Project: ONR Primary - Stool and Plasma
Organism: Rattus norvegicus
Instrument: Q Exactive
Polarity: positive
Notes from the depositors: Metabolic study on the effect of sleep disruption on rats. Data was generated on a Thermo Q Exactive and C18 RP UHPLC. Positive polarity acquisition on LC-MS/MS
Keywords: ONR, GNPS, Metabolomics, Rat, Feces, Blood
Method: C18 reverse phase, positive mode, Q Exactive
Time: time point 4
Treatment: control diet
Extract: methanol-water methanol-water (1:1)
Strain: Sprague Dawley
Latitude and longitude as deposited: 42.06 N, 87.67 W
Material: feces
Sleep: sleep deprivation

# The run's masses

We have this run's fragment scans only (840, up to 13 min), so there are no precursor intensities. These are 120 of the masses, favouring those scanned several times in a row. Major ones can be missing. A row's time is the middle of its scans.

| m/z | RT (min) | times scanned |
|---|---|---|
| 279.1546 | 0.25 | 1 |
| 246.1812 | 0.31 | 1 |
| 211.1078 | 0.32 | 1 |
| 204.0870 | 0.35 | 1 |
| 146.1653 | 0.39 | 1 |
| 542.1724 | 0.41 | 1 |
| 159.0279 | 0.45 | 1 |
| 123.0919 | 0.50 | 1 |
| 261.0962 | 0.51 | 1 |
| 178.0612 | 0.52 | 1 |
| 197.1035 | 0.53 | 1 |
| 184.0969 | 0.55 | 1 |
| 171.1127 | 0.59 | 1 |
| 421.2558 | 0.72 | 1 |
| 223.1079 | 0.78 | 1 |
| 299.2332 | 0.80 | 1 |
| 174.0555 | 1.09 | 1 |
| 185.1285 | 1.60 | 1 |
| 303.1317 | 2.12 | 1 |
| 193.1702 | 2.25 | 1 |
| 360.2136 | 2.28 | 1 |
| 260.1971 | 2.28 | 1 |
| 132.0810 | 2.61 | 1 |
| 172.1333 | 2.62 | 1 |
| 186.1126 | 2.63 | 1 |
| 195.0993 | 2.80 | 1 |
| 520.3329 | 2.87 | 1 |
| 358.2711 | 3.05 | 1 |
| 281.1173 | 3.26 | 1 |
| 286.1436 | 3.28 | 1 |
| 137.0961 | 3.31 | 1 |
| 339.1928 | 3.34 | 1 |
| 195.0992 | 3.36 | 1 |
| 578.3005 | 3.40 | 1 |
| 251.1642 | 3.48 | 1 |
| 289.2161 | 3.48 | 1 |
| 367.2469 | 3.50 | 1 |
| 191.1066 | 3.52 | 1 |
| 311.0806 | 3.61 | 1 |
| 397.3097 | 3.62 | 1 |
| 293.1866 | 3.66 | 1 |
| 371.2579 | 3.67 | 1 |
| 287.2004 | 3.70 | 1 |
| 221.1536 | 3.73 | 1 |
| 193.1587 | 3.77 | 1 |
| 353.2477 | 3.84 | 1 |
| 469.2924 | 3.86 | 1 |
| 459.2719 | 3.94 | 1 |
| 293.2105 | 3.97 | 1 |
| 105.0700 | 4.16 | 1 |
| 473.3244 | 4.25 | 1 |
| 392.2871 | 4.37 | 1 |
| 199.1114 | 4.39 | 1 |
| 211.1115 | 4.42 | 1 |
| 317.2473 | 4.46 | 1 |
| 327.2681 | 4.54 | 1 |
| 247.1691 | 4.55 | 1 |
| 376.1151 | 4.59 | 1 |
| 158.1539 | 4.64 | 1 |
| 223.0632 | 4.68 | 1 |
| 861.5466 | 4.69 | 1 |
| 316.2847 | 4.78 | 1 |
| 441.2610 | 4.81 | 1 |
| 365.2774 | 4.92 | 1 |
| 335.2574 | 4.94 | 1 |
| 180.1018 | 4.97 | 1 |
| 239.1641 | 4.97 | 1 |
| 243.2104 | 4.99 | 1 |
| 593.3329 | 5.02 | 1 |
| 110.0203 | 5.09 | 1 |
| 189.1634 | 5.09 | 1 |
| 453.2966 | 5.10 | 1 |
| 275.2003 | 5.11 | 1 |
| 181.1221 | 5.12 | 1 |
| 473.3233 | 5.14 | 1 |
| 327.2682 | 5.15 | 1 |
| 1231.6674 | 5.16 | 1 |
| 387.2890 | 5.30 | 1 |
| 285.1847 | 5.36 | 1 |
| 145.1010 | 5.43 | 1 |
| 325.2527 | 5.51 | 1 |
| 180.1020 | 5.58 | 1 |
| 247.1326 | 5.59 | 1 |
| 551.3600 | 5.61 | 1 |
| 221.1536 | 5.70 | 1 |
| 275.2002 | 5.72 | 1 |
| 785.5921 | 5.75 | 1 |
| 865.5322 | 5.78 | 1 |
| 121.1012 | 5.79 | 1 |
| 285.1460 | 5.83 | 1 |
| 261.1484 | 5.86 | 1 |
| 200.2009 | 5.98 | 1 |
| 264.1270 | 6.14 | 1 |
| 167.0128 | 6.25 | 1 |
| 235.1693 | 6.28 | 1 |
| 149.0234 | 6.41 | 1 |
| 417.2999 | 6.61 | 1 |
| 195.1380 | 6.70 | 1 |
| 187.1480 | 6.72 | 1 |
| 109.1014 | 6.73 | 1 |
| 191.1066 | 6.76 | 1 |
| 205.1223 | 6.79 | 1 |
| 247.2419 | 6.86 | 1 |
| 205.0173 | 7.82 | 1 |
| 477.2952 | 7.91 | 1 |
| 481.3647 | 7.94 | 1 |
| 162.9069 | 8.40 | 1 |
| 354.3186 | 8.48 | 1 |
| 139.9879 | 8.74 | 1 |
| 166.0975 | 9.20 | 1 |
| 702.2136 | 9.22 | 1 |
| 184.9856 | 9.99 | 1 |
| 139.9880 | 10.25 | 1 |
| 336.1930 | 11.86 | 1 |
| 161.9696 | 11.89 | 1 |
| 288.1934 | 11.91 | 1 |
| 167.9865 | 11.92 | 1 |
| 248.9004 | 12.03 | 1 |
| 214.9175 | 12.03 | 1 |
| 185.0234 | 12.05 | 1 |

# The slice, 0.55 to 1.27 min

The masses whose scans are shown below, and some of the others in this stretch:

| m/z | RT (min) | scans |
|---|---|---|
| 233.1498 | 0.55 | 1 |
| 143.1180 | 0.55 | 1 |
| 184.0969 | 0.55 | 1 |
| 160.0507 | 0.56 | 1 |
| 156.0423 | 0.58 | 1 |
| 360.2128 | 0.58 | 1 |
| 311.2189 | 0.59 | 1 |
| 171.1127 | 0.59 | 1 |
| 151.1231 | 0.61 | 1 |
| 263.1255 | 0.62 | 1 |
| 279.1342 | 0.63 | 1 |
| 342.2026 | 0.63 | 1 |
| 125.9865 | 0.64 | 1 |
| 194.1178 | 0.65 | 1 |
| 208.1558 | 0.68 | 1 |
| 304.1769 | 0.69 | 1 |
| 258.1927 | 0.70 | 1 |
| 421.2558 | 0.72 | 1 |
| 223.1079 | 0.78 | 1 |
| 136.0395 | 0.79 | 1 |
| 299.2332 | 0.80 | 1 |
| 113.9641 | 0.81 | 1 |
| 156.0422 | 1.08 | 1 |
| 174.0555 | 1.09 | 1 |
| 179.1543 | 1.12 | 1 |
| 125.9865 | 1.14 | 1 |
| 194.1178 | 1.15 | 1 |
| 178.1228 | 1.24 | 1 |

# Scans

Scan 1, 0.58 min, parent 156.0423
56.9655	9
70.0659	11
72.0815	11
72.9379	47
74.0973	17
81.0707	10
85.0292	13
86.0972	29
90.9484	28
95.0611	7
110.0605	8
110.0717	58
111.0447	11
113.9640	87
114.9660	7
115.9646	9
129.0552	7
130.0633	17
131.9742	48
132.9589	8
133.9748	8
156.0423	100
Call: Small ions: 111.0447 C6H7O2+, 85.0292 C4H5O2+, 72.0815 C4H10N+.

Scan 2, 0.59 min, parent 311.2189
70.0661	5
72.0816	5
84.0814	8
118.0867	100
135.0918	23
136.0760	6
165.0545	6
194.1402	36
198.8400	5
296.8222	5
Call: Tentative composition C14H27N6O2+. Another ion of the same compound would help confirm this. Estimated probability 0.62.
Annotated peaks:
- 70.0661 = C4H8N+
- 72.0816 = C4H10N+
- 84.0814 = C5H10N+
- 118.0867 = C5H12NO2+
- 135.0918 = C8H11N2+
- 136.0760 = C8H10NO+
- 194.1402 = C9H16N5+

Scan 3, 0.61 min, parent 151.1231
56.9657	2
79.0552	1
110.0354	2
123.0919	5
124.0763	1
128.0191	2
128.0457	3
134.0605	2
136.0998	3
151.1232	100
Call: Likely formula C9H14N2 ([M+H]+, ion C9H15N2+).

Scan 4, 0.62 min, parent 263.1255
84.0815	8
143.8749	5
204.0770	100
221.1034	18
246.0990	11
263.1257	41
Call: Tentative composition C13H20NaO4+. Another ion of the same compound would help confirm this. Estimated probability 0.74.
Annotated peaks:
- 204.0770 = C10H13NaO3+•
- 263.1257 = C13H20NaO4+ (precursor)

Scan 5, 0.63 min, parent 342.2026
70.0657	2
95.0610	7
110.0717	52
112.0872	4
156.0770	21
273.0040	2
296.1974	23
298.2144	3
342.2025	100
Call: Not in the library, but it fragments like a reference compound (CCCCCCCCC(=O)NC(Cc1c[nH]cn1)C(=O)O) offset by +46.0055 = +CH2O2. (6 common, 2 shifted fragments) Ion C16H28N3O5+, neutral C16H27N3O5. The formula is firmer than the structure.
Annotated peaks:
- 70.0657 = C4H8N+
- 95.0610 = C5H7N2+
- 110.0717 = C5H8N3+
- 112.0872 = C5H10N3+
- 156.0770 = C6H10N3O2+
- 296.1974 = C15H26N3O3+ (loss of CH2O2)
- 298.2144 = C15H28N3O3+ (loss of CO2)
- 342.2025 = C16H28N3O5+ (precursor)

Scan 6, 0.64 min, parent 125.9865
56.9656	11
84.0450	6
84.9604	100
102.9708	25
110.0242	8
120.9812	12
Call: Reads as calcium adduct ion (CaC3H4NO2+). Estimated probability 0.65.

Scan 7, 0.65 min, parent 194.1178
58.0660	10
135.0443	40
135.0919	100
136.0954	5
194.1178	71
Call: Tentative composition C11H16NO2+.

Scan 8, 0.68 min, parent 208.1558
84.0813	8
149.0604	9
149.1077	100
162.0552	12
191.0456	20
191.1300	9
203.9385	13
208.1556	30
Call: Likely formula C10H17N5 ([M+H]+, ion C10H18N5+). Estimated probability 0.82.
Chance of each structure for C10H17N5 [M+H]+:
- 2-[4-(pyridin-2-ylamino)butyl]guanidine, NC(N)=NCCCCNc1ccccn1, p=0.16
- Cc1cc(N)nc(CCCN=C(N)N)c1 (in silico), p=0.03
- something else, p=0.81
Annotated peaks:
- 84.0813 = C5H10N+
- 149.1077 = C9H13N2+ (loss of CH5N3)
- 191.1300 = C10H15N4+ (loss of NH3)
- 208.1556 = C10H18N5+ (precursor)

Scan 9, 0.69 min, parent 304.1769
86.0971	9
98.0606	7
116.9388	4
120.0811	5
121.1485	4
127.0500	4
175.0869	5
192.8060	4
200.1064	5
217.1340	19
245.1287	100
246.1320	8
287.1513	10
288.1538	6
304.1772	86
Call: The ion is C15H22N5O2+. Estimated probability 1.00. Likely class: Carboxylic acids and derivatives.
Annotated peaks:
- 86.0971 = C5H12N+
- 98.0606 = C5H8NO+
- 120.0811 = C8H10N+
- 127.0500 = C5H7N2O2+
- 175.0869 = C10H11N2O+
- 217.1340 = C13H17N2O+ (loss of C2H5N3O)
- 245.1287 = C14H17N2O2+ (loss of CH5N3)
- 287.1513 = C15H19N4O2+ (loss of NH3)
- 304.1772 = C15H22N5O2+ (precursor)

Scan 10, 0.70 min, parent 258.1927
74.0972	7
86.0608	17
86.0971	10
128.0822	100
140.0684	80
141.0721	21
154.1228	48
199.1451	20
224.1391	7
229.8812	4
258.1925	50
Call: Likely formula C11H23N5O2 ([M+H]+, ion C11H24N5O2+). Estimated probability 0.84. Likely class: Carboxylic acids and derivatives.
Chance of each structure for C11H23N5O2 [M+H]+:
- CC(C)CC(NC(=O)CCCN=C(N)N)C(N)=O (in silico), p=0.12
- CCC(C)C(NC(=O)CCCN=C(N)N)C(N)=O (in silico), p=0.05
- something else, p=0.83
Annotated peaks:
- 74.0972 = C4H12N+
- 86.0608 = C4H8NO+
- 86.0971 = C5H12N+
- 128.0822 = C5H10N3O+
- 154.1228 = C9H16NO+
- 199.1451 = C10H19N2O2+ (loss of CH5N3)
- 258.1925 = C11H24N5O2+ (precursor)

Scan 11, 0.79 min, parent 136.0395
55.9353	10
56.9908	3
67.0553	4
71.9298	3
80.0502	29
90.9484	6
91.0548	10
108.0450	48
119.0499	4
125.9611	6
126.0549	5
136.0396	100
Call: Likely 5-Aminosalicylic acid, Nc1ccc(O)c(C(=O)O)c1 (C7H7NO3, [M+H-H2O]+). Estimated probability 0.87. Likely class: Benzene and substituted derivatives.
Chance of each structure for C7H7NO3 [M+H-H2O]+:
- 5-Aminosalicylic acid, Nc1ccc(O)c(C(=O)O)c1, p=0.87
- something else, p=0.13
Annotated peaks:
- 80.0502 = C5H6N+ (loss of C2O2)
- 108.0450 = C6H6NO+ (loss of CO)
- 136.0396 = C7H6NO2+ (precursor)

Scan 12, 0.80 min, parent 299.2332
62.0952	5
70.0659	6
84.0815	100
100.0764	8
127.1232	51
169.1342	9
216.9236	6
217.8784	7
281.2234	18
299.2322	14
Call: A weak lead: FA 10:1 amide of lysine, C16H30N2O3, [M+H]+. Estimated probability 0.61.
Annotated peaks:
- 70.0659 = C4H8N+
- 84.0815 = C5H10N+
- 100.0764 = C5H10NO+
- 127.1232 = C7H15N2+
- 169.1342 = C9H17N2O+
- 281.2234 = C16H29N2O2+ (loss of H2O)
- 299.2322 = C16H31N2O3+ (precursor)

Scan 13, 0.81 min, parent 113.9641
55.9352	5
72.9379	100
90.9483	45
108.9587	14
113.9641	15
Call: Reads as iron adduct ion (FeC2H4NO+). Estimated probability 0.97.

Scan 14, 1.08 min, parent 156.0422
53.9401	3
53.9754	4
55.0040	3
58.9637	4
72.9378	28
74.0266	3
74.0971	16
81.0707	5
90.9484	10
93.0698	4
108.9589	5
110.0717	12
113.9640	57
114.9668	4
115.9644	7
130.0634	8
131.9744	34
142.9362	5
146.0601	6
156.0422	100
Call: Unknown.

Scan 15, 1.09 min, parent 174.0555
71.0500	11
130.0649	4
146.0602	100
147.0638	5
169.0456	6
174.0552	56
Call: Tentatively 2-quinolinecarboxylic acid, O=C(O)c1ccc2ccccc2n1 (C10H7NO2, [M+H]+). Estimated probability 0.62.
Chance of each structure for C10H7NO2 [M+H]+:
- 2-quinolinecarboxylic acid, O=C(O)c1ccc2ccccc2n1, p=0.62
- something else, p=0.38
Annotated peaks:
- 130.0649 = C9H8N+ (loss of CO2)
- 146.0602 = C9H8NO+ (loss of CO)
- 174.0552 = C10H8NO2+ (precursor)

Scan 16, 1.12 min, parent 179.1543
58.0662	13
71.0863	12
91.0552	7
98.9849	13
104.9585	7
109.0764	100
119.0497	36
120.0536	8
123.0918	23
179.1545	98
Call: Likely formula C11H18N2 ([M+H]+, ion C11H19N2+). Estimated probability 0.72.
Chance of each structure for C11H18N2 [M+H]+:
- 4-N-pentan-2-ylbenzene-1,4-diamine, CCCC(C)Nc1ccc(N)cc1, p=0.09
- 2-N-pentan-2-ylbenzene-1,2-diamine, CCCC(C)Nc1ccccc1N, p=0.04
- something else, p=0.87
Annotated peaks:
- 58.0662 = C3H8N+
- 71.0863 = C5H11+
- 91.0552 = C7H7+ (loss of C4H12N2)
- 109.0764 = C6H9N2+ (loss of C5H10)
- 123.0918 = C7H11N2+ (loss of C4H8)
- 179.1545 = C11H19N2+ (precursor)

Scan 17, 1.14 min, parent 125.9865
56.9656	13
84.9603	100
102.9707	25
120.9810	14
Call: Reads as calcium adduct ion (CaC3H4NO2+). Estimated probability 0.65.

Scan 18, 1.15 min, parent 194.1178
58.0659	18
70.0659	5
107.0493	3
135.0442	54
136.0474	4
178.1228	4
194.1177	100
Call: Tentatively (4-carboxyphenyl)methyl-trimethylazanium, C[N+](C)(C)Cc1ccc(C(=O)O)cc1 (C11H16NO2, [M]+). Estimated probability 0.57.
Chance of each structure for C11H16NO2 [M]+:
- (4-carboxyphenyl)methyl-trimethylazanium, C[N+](C)(C)Cc1ccc(C(=O)O)cc1, p=0.57
- (3-carboxyphenyl)methyl-trimethylazanium, C[N+](C)(C)Cc1cccc(C(=O)O)c1, p=0.06
- something else, p=0.37
Annotated peaks:
- 58.0659 = C3H8N+
- 70.0659 = C4H8N+
- 107.0493 = C7H7O+ (loss of C4H9NO)
- 135.0442 = C8H7O2+ (loss of C3H9N)
- 194.1177 = C11H16NO2+ (precursor)

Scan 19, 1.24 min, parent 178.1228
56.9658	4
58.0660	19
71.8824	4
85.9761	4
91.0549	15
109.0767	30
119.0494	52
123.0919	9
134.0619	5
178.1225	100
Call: Likely formula C11H15NO ([M+H]+, ion C11H16NO+). A better scan would help confirm this. Estimated probability 0.85.
Annotated peaks:
- 58.0660 = C3H8N+
- 91.0549 = C7H7+ (loss of C4H9NO)
- 119.0494 = C8H7O+ (loss of C3H9N)
- 178.1225 = C11H16NO+ (precursor)

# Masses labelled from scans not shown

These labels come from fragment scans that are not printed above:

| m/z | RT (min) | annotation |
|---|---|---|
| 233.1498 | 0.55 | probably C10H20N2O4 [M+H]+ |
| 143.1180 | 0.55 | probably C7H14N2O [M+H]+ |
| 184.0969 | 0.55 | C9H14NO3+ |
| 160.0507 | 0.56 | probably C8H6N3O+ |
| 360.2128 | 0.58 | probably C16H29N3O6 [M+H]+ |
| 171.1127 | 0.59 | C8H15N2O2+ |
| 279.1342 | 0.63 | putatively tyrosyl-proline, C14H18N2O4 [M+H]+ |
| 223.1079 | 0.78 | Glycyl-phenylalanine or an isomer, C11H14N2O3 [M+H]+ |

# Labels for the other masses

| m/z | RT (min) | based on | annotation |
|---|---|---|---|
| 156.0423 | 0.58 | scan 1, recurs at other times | unassigned (perhaps background, or a peak's tail) |
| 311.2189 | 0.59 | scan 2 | tentatively C14H27N6O2+ |
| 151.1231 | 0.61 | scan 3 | probably C9H14N2 [M+H]+ |
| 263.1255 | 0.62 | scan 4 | tentatively C13H20NaO4+ |
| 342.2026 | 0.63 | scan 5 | C16H28N3O5+ |
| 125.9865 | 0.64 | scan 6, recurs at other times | probably a calcium adduct ion (perhaps background, or a peak's tail) |
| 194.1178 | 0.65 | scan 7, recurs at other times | tentatively C11H16NO2+ (perhaps background, or a peak's tail) |
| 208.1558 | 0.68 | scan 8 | probably C10H17N5 [M+H]+ |
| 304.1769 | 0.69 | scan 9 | C15H22N5O2+ |
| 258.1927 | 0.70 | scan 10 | probably C11H23N5O2 [M+H]+ |
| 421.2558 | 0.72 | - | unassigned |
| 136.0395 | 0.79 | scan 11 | likely 5-Aminosalicylic acid, C7H7NO3 [M+H-H2O]+ |
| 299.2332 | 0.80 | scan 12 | tentatively FA 10:1 amide of lysine, C16H30N2O3 [M+H]+ |
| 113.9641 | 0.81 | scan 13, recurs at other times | probably an iron adduct ion (perhaps background, or a peak's tail) |
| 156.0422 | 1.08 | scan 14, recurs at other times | unassigned (perhaps background, or a peak's tail) |
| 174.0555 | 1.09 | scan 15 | tentatively 2-quinolinecarboxylic acid, C10H7NO2 [M+H]+ |
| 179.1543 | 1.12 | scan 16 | probably C11H18N2 [M+H]+ |
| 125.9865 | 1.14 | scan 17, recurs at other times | probably a calcium adduct ion (perhaps background, or a peak's tail) |
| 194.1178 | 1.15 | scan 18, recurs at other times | tentatively (4-carboxyphenyl)methyl-trimethylazanium, C11H16NO2 [M]+, usually a lab contaminant (perhaps background, or a peak's tail) |
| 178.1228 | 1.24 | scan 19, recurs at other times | probably C11H15NO [M+H]+ (perhaps background, or a peak's tail) |